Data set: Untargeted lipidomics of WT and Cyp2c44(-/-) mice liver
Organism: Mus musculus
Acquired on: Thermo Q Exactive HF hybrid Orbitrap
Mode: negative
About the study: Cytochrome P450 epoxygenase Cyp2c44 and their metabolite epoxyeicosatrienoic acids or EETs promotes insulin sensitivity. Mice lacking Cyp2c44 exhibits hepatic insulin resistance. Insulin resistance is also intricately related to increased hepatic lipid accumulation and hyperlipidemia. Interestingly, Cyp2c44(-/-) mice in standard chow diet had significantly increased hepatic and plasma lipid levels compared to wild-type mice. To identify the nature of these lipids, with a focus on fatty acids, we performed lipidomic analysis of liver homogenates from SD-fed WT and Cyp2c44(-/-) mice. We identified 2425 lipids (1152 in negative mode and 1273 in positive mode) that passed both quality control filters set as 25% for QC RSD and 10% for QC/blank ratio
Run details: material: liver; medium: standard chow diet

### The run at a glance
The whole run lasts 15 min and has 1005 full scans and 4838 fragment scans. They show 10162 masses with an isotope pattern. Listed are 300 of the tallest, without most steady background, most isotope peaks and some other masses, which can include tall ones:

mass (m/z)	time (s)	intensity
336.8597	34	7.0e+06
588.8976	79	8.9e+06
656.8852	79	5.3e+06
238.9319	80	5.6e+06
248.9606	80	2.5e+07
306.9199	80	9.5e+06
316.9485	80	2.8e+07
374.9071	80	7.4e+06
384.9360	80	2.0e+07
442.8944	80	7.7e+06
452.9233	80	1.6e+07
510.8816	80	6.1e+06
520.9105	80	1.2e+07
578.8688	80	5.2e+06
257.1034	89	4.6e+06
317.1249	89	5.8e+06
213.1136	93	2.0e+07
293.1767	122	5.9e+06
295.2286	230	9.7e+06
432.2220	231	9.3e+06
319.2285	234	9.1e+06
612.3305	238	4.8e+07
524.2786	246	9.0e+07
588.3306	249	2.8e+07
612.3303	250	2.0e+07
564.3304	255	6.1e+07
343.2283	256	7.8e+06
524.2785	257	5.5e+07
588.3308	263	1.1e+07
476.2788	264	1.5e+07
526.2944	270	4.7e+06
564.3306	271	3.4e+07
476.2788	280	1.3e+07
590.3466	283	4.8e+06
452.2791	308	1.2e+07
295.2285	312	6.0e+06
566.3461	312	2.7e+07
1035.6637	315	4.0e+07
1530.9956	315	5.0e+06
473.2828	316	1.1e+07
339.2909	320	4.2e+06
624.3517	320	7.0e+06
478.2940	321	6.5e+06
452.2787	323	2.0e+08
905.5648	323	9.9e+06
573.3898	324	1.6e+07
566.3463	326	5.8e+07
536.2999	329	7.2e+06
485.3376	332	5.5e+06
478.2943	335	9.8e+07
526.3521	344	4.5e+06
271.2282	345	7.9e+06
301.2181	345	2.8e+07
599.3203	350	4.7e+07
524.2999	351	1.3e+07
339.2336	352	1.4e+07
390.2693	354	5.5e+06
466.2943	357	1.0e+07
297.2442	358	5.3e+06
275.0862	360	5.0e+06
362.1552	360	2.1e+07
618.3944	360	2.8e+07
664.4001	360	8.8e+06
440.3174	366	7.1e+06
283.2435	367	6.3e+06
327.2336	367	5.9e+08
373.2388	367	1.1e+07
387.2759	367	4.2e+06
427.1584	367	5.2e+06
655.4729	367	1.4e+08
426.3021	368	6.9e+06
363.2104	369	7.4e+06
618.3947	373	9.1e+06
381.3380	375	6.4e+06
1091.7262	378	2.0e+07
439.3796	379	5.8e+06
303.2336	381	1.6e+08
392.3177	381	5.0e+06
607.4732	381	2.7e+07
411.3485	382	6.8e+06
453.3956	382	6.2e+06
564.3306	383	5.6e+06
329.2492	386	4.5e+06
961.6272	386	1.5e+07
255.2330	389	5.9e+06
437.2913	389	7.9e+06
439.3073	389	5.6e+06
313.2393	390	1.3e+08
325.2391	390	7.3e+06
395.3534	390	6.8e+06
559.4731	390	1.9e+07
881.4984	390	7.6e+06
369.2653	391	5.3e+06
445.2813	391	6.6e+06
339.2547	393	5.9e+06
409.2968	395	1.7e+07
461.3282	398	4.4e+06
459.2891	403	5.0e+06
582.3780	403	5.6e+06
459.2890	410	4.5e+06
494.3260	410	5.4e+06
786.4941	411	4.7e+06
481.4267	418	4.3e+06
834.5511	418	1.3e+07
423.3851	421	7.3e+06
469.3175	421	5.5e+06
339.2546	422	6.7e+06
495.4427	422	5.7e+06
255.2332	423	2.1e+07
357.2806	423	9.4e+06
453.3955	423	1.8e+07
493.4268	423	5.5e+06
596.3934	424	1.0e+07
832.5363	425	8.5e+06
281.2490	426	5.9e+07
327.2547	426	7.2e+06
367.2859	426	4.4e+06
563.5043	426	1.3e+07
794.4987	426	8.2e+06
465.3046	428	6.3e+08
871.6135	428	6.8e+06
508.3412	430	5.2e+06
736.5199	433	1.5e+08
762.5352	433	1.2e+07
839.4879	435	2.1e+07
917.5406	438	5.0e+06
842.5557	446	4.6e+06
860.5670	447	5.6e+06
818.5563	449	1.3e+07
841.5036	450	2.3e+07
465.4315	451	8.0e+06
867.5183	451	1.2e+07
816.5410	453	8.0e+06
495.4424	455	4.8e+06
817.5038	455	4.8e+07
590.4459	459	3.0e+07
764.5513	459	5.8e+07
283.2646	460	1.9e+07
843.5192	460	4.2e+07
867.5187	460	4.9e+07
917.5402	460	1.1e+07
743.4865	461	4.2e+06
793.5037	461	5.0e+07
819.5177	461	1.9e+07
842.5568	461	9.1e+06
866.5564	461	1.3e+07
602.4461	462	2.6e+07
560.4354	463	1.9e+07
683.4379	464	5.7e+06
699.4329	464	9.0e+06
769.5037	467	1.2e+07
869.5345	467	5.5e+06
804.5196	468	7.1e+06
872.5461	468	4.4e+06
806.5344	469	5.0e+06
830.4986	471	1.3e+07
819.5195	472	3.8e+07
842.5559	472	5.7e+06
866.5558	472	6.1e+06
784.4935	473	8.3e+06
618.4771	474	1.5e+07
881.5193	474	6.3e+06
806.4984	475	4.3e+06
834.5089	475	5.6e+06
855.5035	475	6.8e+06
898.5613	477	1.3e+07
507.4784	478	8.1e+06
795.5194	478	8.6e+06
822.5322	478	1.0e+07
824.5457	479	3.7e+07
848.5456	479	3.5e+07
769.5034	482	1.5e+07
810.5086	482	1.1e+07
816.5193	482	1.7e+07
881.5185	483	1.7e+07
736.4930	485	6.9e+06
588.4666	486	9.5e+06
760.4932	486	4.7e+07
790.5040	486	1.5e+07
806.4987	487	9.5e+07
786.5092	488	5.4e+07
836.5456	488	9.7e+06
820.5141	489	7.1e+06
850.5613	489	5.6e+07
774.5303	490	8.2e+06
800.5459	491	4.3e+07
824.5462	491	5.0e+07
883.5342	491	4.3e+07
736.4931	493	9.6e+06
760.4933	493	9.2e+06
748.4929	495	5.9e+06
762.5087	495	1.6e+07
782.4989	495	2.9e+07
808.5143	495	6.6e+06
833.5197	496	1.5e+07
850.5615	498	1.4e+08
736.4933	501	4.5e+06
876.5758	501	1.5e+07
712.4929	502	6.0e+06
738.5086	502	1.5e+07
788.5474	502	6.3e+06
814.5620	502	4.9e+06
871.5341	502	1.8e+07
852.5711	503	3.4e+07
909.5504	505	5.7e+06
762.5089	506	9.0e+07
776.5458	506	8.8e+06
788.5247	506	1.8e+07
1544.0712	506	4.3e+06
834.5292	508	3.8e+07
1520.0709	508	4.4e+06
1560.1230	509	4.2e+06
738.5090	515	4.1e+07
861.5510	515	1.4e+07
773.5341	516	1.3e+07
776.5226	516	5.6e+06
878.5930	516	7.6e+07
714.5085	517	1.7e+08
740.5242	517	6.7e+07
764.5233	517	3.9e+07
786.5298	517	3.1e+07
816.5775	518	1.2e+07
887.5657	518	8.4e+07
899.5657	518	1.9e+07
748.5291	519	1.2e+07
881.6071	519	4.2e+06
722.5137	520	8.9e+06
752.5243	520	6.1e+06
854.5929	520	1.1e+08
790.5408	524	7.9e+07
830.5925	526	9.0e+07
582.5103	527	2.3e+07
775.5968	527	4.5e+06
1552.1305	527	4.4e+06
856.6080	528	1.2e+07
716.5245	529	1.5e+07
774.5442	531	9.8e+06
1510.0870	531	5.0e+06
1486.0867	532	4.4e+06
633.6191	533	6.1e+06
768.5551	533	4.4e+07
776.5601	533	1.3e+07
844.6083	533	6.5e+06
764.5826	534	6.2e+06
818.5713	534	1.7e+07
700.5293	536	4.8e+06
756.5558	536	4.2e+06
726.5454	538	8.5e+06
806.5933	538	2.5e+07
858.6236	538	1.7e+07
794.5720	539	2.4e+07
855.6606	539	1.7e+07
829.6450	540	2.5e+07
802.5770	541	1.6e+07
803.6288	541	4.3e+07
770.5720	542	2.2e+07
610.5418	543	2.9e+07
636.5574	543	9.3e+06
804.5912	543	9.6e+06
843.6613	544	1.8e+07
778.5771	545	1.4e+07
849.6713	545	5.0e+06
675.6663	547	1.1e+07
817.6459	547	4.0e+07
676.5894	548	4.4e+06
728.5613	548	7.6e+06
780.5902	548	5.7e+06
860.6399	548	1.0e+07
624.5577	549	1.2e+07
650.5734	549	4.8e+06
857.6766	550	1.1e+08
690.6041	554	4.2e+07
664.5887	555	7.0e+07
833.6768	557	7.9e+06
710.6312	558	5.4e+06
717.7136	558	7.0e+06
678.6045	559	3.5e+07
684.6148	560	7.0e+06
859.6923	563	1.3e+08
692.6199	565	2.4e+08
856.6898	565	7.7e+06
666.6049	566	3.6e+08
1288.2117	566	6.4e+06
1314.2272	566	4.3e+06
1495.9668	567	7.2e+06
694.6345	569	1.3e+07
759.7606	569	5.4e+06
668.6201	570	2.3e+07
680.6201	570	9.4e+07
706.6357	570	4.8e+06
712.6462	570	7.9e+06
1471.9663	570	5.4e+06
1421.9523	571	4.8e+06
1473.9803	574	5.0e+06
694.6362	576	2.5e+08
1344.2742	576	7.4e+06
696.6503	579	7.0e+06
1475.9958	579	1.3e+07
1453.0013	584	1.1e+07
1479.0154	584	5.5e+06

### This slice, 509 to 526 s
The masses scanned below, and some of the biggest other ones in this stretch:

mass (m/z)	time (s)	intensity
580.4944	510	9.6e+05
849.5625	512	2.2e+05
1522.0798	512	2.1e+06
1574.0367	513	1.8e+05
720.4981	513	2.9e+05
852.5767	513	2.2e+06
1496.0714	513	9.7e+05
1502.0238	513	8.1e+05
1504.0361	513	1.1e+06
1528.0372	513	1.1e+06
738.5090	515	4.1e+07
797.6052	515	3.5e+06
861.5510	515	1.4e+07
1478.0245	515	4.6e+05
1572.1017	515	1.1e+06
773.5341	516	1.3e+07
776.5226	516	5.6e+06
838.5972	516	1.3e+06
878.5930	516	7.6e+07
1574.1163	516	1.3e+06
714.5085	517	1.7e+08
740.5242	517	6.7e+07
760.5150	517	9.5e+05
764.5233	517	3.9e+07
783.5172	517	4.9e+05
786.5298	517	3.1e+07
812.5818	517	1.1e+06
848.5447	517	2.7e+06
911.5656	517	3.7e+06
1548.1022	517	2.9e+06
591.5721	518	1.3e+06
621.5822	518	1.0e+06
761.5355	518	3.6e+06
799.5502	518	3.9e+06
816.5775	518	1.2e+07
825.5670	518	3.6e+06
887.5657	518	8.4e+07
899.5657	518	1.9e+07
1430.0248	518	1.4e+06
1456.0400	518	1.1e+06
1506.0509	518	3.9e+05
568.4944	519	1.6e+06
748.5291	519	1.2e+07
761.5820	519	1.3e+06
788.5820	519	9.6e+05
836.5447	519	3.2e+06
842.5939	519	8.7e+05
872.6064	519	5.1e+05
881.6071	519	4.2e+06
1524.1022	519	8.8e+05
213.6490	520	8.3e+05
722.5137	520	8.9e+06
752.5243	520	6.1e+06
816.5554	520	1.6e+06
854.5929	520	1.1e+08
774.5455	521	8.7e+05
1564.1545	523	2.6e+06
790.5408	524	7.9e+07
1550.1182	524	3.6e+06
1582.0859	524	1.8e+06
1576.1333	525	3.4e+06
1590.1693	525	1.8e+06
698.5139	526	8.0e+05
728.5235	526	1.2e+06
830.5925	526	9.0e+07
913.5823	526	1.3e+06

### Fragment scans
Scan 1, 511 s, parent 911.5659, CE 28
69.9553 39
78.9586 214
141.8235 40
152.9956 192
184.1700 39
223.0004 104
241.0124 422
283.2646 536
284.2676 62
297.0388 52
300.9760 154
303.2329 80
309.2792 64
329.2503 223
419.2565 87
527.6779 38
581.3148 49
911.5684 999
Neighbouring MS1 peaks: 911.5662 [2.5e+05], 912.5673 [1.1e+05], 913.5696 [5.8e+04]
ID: The fragments point to phosphatidylinositol: PI 18:0_22:5, C49H85O13P, [M-H]-.
Peak assignments: m/z 78.9586 O3P-; m/z 152.9956 C3H6O5P-; m/z 241.0124 C6H10O8P-; m/z 283.2646 C18H35O2-; m/z 297.0388 C9H14O9P-; m/z 300.9760 C10H6O9P-; m/z 303.2329 C20H31O2-; m/z 309.2792 C20H37O2-; m/z 329.2503 C22H33O2-; m/z 419.2565 C21H40O6P-; m/z 911.5684 C49H84O13P- precursor

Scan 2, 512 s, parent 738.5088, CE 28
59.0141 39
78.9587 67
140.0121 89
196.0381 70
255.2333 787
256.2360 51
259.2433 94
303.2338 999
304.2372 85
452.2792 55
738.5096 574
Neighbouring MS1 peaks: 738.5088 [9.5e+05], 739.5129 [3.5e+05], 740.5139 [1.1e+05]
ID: Fragments are those of a phosphatidylethanolamine. Mass fits PE 16:0_20:4, C41H74NO8P, as [M-H]-.
Peak assignments: m/z 78.9587 O3P-; m/z 140.0121 C2H7NO4P-; m/z 196.0381 C5H11NO5P-; m/z 255.2333 C16H31O2-; m/z 259.2433 C19H31-; m/z 303.2338 C20H31O2-; m/z 452.2792 C21H43NO7P-; m/z 738.5096 C41H73NO8P- precursor

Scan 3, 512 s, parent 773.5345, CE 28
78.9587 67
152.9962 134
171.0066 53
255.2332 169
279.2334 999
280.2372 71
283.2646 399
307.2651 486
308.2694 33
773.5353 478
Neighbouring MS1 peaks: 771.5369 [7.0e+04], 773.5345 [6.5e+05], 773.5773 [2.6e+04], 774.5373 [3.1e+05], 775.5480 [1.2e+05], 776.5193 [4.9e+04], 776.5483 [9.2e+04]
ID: PG 36:2, C42H79O10P, [M-H]-; phosphatidylglycerol (or its isomer BMP) by its class-specific fragments. Only the total of carbons and double bonds is known.
Peak assignments: m/z 78.9587 O3P-; m/z 152.9962 C3H6O5P-; m/z 171.0066 C3H8O6P-; m/z 255.2332 C16H31O2-; m/z 279.2334 C18H31O2-; m/z 283.2646 C18H35O2-; m/z 307.2651 C20H35O2-; m/z 773.5353 C42H78O10P- precursor

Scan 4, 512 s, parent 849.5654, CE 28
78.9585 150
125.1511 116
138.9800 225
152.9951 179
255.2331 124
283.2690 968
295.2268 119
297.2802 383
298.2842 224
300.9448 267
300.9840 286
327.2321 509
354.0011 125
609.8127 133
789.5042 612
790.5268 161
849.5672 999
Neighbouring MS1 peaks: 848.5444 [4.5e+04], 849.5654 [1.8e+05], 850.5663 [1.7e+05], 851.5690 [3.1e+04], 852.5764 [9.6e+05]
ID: Composition C48H82O10P-; not identified further. This scan alone may not settle the call.

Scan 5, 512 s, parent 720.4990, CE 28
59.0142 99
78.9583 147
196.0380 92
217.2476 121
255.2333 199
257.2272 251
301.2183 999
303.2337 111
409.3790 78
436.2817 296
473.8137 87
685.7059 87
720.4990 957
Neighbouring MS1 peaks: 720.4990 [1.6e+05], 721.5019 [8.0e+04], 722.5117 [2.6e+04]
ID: C41H71NO7P-; most likely C41H72NO7P as [M-H]-. No structure assigned. (p = 0.96). Class: Glycerophospholipids.
Peak assignments: m/z 59.0142 C2H3O2-; m/z 78.9583 O3P-; m/z 196.0380 C5H11NO5P-; m/z 255.2333 C16H31O2-; m/z 257.2272 C19H29-; m/z 301.2183 C20H29O2-; m/z 303.2337 C20H31O2-; m/z 720.4990 C41H71NO7P- precursor

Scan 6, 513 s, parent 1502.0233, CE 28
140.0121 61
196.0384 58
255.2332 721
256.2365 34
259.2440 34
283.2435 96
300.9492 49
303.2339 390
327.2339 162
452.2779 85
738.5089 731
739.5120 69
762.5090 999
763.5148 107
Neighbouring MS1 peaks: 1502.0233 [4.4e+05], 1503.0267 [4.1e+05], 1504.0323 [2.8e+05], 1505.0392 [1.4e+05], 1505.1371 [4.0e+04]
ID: Tentative composition C84H147N2O16P2-. This ion alone may not settle the call. Much of the strong signal is not assigned to this ion.

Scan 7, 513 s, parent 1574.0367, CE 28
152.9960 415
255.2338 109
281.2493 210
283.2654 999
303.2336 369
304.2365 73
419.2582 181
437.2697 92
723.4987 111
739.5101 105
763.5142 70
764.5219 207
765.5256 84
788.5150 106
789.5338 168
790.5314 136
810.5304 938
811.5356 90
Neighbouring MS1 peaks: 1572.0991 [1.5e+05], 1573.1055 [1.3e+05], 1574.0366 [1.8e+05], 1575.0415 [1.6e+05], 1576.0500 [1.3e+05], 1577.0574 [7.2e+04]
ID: Tentative composition C88H151O19P2-. (p = 0.57).
Peak assignments: m/z 152.9960 C3H6O5P-; m/z 255.2338 C16H31O2-; m/z 281.2493 C18H33O2-; m/z 283.2654 C18H35O2-; m/z 303.2336 C20H31O2-

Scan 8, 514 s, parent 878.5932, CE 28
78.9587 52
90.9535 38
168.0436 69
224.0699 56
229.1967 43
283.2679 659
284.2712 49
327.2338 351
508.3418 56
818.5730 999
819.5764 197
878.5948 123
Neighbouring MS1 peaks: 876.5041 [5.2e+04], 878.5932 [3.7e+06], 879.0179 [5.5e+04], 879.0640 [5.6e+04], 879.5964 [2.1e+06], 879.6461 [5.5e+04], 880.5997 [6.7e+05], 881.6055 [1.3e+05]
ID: C49H85NO10P-; most likely C48H84NO8P as [M+HCOO]-. No structure assigned. (p = 0.95).
Peak assignments: m/z 78.9587 O3P-; m/z 168.0436 C4H11NO4P-; m/z 224.0699 C7H15NO5P-; m/z 229.1967 C17H25-; m/z 327.2338 C22H31O2-; m/z 508.3418 C25H51NO7P-; m/z 818.5730 C47H81NO8P- loss of C2H4O2; m/z 878.5948 C49H85NO10P- precursor

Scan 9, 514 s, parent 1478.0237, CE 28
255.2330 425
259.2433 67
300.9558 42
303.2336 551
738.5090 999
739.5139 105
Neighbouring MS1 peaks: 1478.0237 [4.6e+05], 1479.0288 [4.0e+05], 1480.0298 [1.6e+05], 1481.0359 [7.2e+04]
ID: Elutes with scan 2, and the two masses fit one molecule, C41H74NO8P, as [M-H]- there and [2M-H]- here. The ion is then C82H147N2O16P2-.

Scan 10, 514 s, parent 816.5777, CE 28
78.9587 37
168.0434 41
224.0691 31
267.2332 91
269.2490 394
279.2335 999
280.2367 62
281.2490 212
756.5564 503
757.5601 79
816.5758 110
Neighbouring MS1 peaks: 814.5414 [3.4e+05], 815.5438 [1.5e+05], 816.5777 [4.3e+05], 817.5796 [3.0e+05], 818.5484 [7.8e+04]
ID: The fragments point to phosphatidylcholine: PC 17:0_18:2, C43H82NO8P, [M+HCOO]-.
Peak assignments: m/z 168.0434 C4H11NO4P-; m/z 267.2332 C17H31O2-; m/z 269.2490 C17H33O2-; m/z 279.2335 C18H31O2-; m/z 281.2490 C18H33O2-; m/z 756.5564 C42H79NO8P- loss of C2H4O2; m/z 816.5758 C44H83NO10P- precursor

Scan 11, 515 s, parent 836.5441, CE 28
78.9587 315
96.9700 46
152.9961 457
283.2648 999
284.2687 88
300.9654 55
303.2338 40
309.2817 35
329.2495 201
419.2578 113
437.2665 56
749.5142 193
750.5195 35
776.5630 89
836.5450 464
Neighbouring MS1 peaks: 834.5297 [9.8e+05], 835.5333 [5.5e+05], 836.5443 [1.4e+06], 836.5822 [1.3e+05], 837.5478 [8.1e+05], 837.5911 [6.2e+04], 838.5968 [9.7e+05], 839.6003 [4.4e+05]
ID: Fragments are those of a phosphatidylserine. Mass fits PS 18:0_22:5, C46H80NO10P, as [M-H]-.
Peak assignments: m/z 78.9587 O3P-; m/z 96.9700 H2O4P-; m/z 152.9961 C3H6O5P-; m/z 283.2648 C18H35O2-; m/z 303.2338 C20H31O2-; m/z 329.2495 C22H33O2-; m/z 419.2578 C21H40O6P-; m/z 437.2665 C21H42O7P-; m/z 749.5142 C43H74O8P- loss of C3H5NO2; m/z 836.5450 C46H79NO10P- precursor

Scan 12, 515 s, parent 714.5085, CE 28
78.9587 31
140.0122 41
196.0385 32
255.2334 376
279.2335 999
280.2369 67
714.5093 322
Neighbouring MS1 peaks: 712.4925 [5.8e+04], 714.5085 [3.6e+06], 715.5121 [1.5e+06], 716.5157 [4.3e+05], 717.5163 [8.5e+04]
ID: Level 3: PE 16:0_18:2 | C39H74NO8P | [M-H]-.
Peak assignments: m/z 140.0122 C2H7NO4P-; m/z 255.2334 C16H31O2-; m/z 279.2335 C18H31O2-; m/z 714.5093 C39H73NO8P- precursor

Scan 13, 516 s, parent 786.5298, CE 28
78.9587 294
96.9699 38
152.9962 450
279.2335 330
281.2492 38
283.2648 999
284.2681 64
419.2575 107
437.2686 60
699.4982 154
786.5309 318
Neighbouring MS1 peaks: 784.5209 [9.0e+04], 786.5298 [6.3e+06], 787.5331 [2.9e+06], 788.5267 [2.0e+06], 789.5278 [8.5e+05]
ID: Fragments are those of a phosphatidylserine. Mass fits PS 18:0_18:2, C42H78NO10P, as [M-H]-. Double-bond positions are not determined.
Peak assignments: m/z 78.9587 O3P-; m/z 152.9962 C3H6O5P-; m/z 279.2335 C18H31O2-; m/z 283.2648 C18H35O2-; m/z 419.2575 C21H40O6P-; m/z 437.2686 C21H42O7P-; m/z 699.4982 C39H72O8P- loss of C3H5NO2; m/z 786.5309 C42H77NO10P- precursor

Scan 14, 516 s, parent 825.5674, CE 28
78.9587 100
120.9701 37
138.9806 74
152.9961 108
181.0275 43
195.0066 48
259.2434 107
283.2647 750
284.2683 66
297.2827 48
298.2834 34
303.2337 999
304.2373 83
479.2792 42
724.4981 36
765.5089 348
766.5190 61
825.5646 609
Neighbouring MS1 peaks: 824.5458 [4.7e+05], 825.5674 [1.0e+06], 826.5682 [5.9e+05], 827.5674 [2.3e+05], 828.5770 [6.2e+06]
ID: Tentative composition C46H82O10P-. (p = 0.50).
Peak assignments: m/z 78.9587 O3P-; m/z 138.9806 C2H4O5P-; m/z 152.9961 C3H6O5P-; m/z 181.0275 C5H10O5P-; m/z 195.0066 C5H8O6P-; m/z 259.2434 C19H31-; m/z 283.2647 C18H35O2-; m/z 303.2337 C20H31O2-; m/z 479.2792 C23H44O8P-; m/z 765.5089 C43H74O9P- loss of C3H8O; m/z 825.5646 C46H82O10P- precursor

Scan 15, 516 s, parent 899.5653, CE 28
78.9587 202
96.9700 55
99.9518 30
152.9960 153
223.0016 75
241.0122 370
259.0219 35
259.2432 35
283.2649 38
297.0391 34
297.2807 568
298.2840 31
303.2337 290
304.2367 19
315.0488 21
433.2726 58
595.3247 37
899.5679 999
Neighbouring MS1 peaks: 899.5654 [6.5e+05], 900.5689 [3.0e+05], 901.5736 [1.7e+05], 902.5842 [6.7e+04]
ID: [M-H]- of PI 19:0_20:4, C48H85O13P (rule-based lipid annotation).
Peak assignments: m/z 78.9587 O3P-; m/z 96.9700 H2O4P-; m/z 152.9960 C3H6O5P-; m/z 223.0016 C6H8O7P-; m/z 241.0122 C6H10O8P-; m/z 259.0219 C6H12O9P-; m/z 259.2432 C19H31-; m/z 283.2649 C18H35O2-; m/z 297.0391 C9H14O9P-; m/z 297.2807 C19H37O2-; m/z 303.2337 C20H31O2-; m/z 433.2726 C22H42O6P-; m/z 595.3247 C28H52O11P-; m/z 899.5679 C48H84O13P- precursor

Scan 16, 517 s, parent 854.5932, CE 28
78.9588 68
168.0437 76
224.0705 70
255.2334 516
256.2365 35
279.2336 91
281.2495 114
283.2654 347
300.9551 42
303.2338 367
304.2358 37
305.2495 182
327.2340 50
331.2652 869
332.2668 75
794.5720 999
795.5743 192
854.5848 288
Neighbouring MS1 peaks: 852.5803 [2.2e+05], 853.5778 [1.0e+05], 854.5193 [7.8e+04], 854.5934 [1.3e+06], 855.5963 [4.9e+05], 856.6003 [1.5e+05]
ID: PC 38:4, C46H84NO8P, [M+HCOO]-; phosphatidylcholine by its class-specific fragments.
Peak assignments: m/z 78.9588 O3P-; m/z 168.0437 C4H11NO4P-; m/z 224.0705 C7H15NO5P-; m/z 255.2334 C16H31O2-; m/z 279.2336 C18H31O2-; m/z 281.2495 C18H33O2-; m/z 283.2654 C18H35O2-; m/z 303.2338 C20H31O2-; m/z 305.2495 C20H33O2-; m/z 327.2340 C22H31O2-; m/z 331.2652 C22H35O2-; m/z 794.5720 C45H81NO8P- loss of C2H4O2; m/z 854.5848 C47H85NO10P- precursor

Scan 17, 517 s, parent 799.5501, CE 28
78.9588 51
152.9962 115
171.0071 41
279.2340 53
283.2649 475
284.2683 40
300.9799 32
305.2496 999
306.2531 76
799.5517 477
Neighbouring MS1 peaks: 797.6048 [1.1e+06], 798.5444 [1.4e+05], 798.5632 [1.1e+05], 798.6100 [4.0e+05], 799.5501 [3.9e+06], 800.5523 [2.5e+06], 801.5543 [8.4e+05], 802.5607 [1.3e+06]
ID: PG 18:0_20:3, C44H81O10P, [M-H]-; phosphatidylglycerol (or its isomer BMP) by its class-specific fragments.
Peak assignments: m/z 78.9588 O3P-; m/z 152.9962 C3H6O5P-; m/z 171.0071 C3H8O6P-; m/z 279.2340 C18H31O2-; m/z 283.2649 C18H35O2-; m/z 305.2496 C20H33O2-; m/z 799.5517 C44H80O10P- precursor

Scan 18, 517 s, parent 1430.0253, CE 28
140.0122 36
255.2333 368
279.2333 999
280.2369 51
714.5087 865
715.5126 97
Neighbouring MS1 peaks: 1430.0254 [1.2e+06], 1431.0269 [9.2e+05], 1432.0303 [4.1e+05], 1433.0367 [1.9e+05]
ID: Appears at about the same time as scan 12, and together they fit one molecule, C39H74NO8P, as [M-H]- there and [2M-H]- here. That would make the ion C78H147N2O16P2-.
Peak assignments: m/z 255.2333 C16H31O2-; m/z 279.2333 C18H31O2-

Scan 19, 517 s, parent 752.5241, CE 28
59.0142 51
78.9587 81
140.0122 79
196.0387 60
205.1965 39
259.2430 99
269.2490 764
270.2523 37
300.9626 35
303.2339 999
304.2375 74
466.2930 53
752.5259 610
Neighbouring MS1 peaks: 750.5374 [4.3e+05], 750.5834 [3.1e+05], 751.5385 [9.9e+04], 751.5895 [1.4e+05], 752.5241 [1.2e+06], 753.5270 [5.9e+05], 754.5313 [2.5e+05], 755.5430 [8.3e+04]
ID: phosphatidylethanolamine; PE 17:0_20:4; C42H76NO8P; [M-H]-. Double-bond positions are not determined.
Peak assignments: m/z 59.0142 C2H3O2-; m/z 78.9587 O3P-; m/z 140.0122 C2H7NO4P-; m/z 196.0387 C5H11NO5P-; m/z 259.2430 C19H31-; m/z 269.2490 C17H33O2-; m/z 303.2339 C20H31O2-; m/z 466.2930 C22H45NO7P-; m/z 752.5259 C42H75NO8P- precursor

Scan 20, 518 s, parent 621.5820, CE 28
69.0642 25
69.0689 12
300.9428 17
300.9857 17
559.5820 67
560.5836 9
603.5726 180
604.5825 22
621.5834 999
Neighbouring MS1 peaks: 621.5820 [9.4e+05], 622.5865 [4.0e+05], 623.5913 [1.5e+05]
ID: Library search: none. Candidate ion formulas, none certain: C40H77O4-, score 0.93. Top candidate: [M-H]- of C40H78O4. Assuming C40H77O4-: fragments: 603.5726 C40H75O3-, 559.5820 C39H75O-. Neutral losses: H2O to 603.5726.

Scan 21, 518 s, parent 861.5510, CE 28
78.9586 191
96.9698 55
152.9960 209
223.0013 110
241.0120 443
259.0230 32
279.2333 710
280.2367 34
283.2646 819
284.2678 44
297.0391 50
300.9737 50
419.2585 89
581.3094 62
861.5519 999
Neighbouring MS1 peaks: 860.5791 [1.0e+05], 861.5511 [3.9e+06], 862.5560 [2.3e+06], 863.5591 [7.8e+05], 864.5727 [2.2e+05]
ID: [M-H]- of PI 18:0_18:2, C45H83O13P (rule-based lipid annotation).
Peak assignments: m/z 78.9586 O3P-; m/z 96.9698 H2O4P-; m/z 152.9960 C3H6O5P-; m/z 223.0013 C6H8O7P-; m/z 241.0120 C6H10O8P-; m/z 279.2333 C18H31O2-; m/z 283.2646 C18H35O2-; m/z 297.0391 C9H14O9P-; m/z 581.3094 C27H50O11P-; m/z 861.5519 C45H82O13P- precursor

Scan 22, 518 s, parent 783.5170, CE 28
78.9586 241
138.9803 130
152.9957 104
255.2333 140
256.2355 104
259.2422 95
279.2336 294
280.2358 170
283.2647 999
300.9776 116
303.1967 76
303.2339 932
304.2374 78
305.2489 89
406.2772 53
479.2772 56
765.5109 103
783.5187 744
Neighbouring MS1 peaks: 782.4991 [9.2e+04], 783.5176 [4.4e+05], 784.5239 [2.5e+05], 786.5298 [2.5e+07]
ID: Composition C41H77NaO10P-; not identified further. This ion alone may not settle the call. (p = 0.96).
Peak assignments: m/z 78.9586 O3P-; m/z 138.9803 C2H4O5P-; m/z 255.2333 C16H31O2-; m/z 279.2336 C18H31O2-; m/z 283.2647 C18H35O2-; m/z 303.1967 C19H27O3-; m/z 303.2339 C20H31O2-; m/z 305.2489 C20H33O2-; m/z 783.5187 C41H77NaO10P- precursor

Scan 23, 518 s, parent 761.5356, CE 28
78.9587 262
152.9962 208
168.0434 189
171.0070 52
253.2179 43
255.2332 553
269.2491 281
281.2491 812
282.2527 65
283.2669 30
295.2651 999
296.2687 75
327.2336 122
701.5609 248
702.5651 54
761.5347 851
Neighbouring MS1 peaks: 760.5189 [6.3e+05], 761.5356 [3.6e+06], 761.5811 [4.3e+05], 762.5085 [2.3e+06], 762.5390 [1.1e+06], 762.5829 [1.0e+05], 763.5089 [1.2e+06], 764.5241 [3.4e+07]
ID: Lipid: PG 35:1 (C41H79O10P, [M-H]-). Only the total of carbons and double bonds is known.
Peak assignments: m/z 78.9587 O3P-; m/z 152.9962 C3H6O5P-; m/z 168.0434 C8H8O4-•; m/z 171.0070 C3H8O6P-; m/z 253.2179 C16H29O2-; m/z 255.2332 C16H31O2-; m/z 269.2491 C17H33O2-; m/z 281.2491 C18H33O2-; m/z 295.2651 C19H35O2-; m/z 327.2336 C22H31O2-; m/z 761.5347 C41H78O10P- precursor

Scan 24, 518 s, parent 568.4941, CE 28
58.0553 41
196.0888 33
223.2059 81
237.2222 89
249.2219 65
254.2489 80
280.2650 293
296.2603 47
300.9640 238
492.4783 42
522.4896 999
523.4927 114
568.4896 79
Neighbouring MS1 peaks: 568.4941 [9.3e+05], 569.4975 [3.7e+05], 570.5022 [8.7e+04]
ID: Composition C34H66NO5-; not identified further. (p = 1.00). Class: Sphingolipids.
Peak assignments: m/z 237.2222 C16H29O-; m/z 249.2219 C17H29O-; m/z 254.2489 C16H32NO-; m/z 280.2650 C18H34NO-; m/z 296.2603 C18H34NO2-; m/z 492.4783 C32H62NO2- loss of C2H4O3; m/z 522.4896 C33H64NO3- loss of CH2O2; m/z 568.4896 C34H66NO5- precursor

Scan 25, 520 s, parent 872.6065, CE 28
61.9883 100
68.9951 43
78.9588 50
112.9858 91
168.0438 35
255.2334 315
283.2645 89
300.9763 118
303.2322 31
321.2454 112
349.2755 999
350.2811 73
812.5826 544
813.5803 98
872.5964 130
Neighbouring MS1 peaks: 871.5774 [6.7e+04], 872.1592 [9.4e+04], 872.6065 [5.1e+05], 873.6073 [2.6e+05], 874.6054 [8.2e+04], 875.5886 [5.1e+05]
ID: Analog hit: PC 35:2 | [M+HCOO]- | delta +56.0262 | +C3H4O. Ion C47H87NO11P-, neutral C46H86NO9P. The link is tentative.
Peak assignments: m/z 168.0438 C4H11NO4P-; m/z 283.2645 C18H35O2-; m/z 349.2755 C22H37O3-; m/z 812.5826 C45H83NO9P- loss of C2H4O2; m/z 872.5964 C47H87NO11P- precursor

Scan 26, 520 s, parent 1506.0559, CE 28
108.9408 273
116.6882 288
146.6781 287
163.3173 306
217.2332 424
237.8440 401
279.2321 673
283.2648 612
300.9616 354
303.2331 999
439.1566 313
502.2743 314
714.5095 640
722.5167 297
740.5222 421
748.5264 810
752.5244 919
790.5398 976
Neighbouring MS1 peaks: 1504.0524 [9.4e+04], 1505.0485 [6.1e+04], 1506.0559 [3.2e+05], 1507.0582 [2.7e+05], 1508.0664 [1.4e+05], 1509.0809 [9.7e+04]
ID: Composition C84H151N2O16P2-; not identified further. This ion alone may not settle the call. Much of the strong signal is not assigned to this ion.

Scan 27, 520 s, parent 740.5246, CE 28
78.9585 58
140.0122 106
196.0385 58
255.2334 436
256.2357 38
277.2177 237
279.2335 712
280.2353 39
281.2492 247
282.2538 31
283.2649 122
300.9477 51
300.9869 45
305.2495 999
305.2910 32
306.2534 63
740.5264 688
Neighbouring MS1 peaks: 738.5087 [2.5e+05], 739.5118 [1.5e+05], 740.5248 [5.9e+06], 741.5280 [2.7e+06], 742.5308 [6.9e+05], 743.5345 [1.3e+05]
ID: Level 3: PE 36:3 | C41H76NO8P | [M-H]-.
Peak assignments: m/z 78.9585 O3P-; m/z 140.0122 C2H7NO4P-; m/z 196.0385 C5H11NO5P-; m/z 255.2334 C16H31O2-; m/z 277.2177 C18H29O2-; m/z 279.2335 C18H31O2-; m/z 281.2492 C18H33O2-; m/z 283.2649 C18H35O2-; m/z 305.2495 C20H33O2-; m/z 740.5264 C41H75NO8P- precursor

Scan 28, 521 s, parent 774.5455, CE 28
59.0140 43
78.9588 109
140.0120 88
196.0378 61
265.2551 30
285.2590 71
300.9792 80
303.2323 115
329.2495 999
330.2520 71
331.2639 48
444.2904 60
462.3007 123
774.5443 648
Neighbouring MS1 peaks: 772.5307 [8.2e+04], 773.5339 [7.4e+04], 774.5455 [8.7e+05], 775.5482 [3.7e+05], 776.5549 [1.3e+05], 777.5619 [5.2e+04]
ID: Tentatively the lipid PE O-40:7 (C45H78NO7P, [M-H]-). (p = 0.53).
Peak assignments: m/z 59.0140 C2H3O2-; m/z 78.9588 O3P-; m/z 140.0120 C2H7NO4P-; m/z 196.0378 C5H11NO5P-; m/z 285.2590 C21H33-; m/z 303.2323 C20H31O2-; m/z 329.2495 C22H33O2-; m/z 331.2639 C22H35O2-; m/z 444.2904 C23H43NO5P-; m/z 462.3007 C23H45NO6P-; m/z 774.5443 C45H77NO7P- precursor

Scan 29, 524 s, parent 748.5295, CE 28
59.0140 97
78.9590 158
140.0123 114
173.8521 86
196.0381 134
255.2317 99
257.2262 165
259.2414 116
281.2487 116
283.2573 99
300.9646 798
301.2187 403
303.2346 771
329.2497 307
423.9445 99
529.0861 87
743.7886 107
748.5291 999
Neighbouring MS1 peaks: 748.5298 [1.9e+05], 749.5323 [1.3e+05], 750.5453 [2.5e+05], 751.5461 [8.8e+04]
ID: Composition C43H75NO7P-; not identified further. (p = 0.90).
Peak assignments: m/z 59.0140 C2H3O2-; m/z 78.9590 O3P-; m/z 140.0123 C2H7NO4P-; m/z 196.0381 C5H11NO5P-; m/z 281.2487 C18H33O2-; m/z 301.2187 C20H29O2-; m/z 303.2346 C20H31O2-; m/z 329.2497 C22H33O2-; m/z 748.5291 C43H75NO7P- precursor

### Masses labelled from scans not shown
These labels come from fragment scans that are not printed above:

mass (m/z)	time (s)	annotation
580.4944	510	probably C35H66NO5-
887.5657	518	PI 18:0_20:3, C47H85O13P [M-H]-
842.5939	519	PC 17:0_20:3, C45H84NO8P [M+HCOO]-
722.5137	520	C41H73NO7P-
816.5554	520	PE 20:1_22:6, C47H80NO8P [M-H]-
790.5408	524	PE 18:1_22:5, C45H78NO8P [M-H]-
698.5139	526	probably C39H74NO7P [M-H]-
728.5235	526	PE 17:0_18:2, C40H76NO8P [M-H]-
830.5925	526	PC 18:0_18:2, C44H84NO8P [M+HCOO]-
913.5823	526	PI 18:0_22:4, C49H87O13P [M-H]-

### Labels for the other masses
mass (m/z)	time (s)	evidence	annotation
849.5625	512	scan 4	probably C48H82O10P-
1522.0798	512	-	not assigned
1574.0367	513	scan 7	tentatively C88H151O19P2-
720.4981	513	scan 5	probably C41H72NO7P [M-H]-
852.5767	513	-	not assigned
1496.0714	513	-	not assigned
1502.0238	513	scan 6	tentatively C84H147N2O16P2- (the spectrum may be mixed)
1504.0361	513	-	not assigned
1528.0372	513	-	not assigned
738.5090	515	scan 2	PE 16:0_20:4, C41H74NO8P [M-H]-
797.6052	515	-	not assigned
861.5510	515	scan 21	PI 18:0_18:2, C45H83O13P [M-H]-
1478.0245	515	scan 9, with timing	probably [2M-H]- of the molecule that gives 738.5090 (PE 16:0_20:4)
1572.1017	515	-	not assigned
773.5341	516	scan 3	PG 36:2 or its isomer BMP, C42H79O10P [M-H]-
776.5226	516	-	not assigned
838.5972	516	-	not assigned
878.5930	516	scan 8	probably C48H84NO8P [M+HCOO]-
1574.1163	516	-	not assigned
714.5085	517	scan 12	PE 16:0_18:2, C39H74NO8P [M-H]-
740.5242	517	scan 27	PE 36:3, C41H76NO8P [M-H]-
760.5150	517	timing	probably [M+HCOO]- of the molecule that gives 714.5085 (PE 16:0_18:2)
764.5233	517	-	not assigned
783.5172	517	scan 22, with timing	probably [M+Na-2H]- of the molecule that gives 761.5355 (PG 35:1 or its isomer BMP)
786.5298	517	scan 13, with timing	PS 18:0_18:2, C42H78NO10P [M-H]-, though it may just be [M+HCOO]- of the molecule that gives 740.5242 (PE 36:3)
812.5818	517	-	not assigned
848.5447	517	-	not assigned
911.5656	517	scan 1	PI 18:0_22:5, C49H85O13P [M-H]-
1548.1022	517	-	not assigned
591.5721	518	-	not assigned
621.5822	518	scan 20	not assigned
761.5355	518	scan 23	PG 35:1 or its isomer BMP, C41H79O10P [M-H]-
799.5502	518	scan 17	PG 18:0_20:3 or its isomer BMP, C44H81O10P [M-H]-
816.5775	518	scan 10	PC 17:0_18:2, C43H82NO8P [M+HCOO]-
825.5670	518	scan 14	tentatively C46H82O10P-
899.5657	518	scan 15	PI 19:0_20:4, C48H85O13P [M-H]-
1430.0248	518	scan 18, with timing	probably [2M-H]- of the molecule that gives 714.5085 (PE 16:0_18:2)
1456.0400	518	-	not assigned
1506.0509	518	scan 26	probably C84H151N2O16P2- (the spectrum may be mixed)
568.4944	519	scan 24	C34H66NO5-
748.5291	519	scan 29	C43H75NO7P-
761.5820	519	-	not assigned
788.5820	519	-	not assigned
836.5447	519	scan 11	PS 18:0_22:5, C46H80NO10P [M-H]-
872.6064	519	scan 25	probably C46H86NO9P [M+HCOO]-
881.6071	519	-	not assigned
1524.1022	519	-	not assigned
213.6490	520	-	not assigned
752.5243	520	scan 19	PE 17:0_20:4, C42H76NO8P [M-H]-
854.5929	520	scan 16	PC 38:4, C46H84NO8P [M+HCOO]-
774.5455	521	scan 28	tentatively PE O-40:7, C45H78NO7P [M-H]-
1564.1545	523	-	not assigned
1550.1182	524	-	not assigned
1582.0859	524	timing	probably [2M-H]- of the molecule that gives 790.5408 (PE 18:1_22:5)
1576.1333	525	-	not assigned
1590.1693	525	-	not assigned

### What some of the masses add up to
- At 515 s, 2 masses probably come from one molecule, PE 16:0_20:4 (C41H74NO8P): 738.5090 [M-H]- and 1478.0245 [2M-H]-.
- At 517 s, 3 masses probably come from one molecule, PE 16:0_18:2 (C39H74NO8P): 714.5085 [M-H]-, 760.5150 [M+HCOO]- and 1430.0248 [2M-H]-.
- At 518 s, 2 masses probably come from one molecule, PG 35:1 or its isomer BMP (C41H79O10P): 761.5355 [M-H]- and 783.5172 [M+Na-2H]-.
- At 524 s, 2 masses probably come from one molecule, PE 18:1_22:5 (C45H78NO8P): 790.5408 [M-H]- and 1582.0859 [2M-H]-.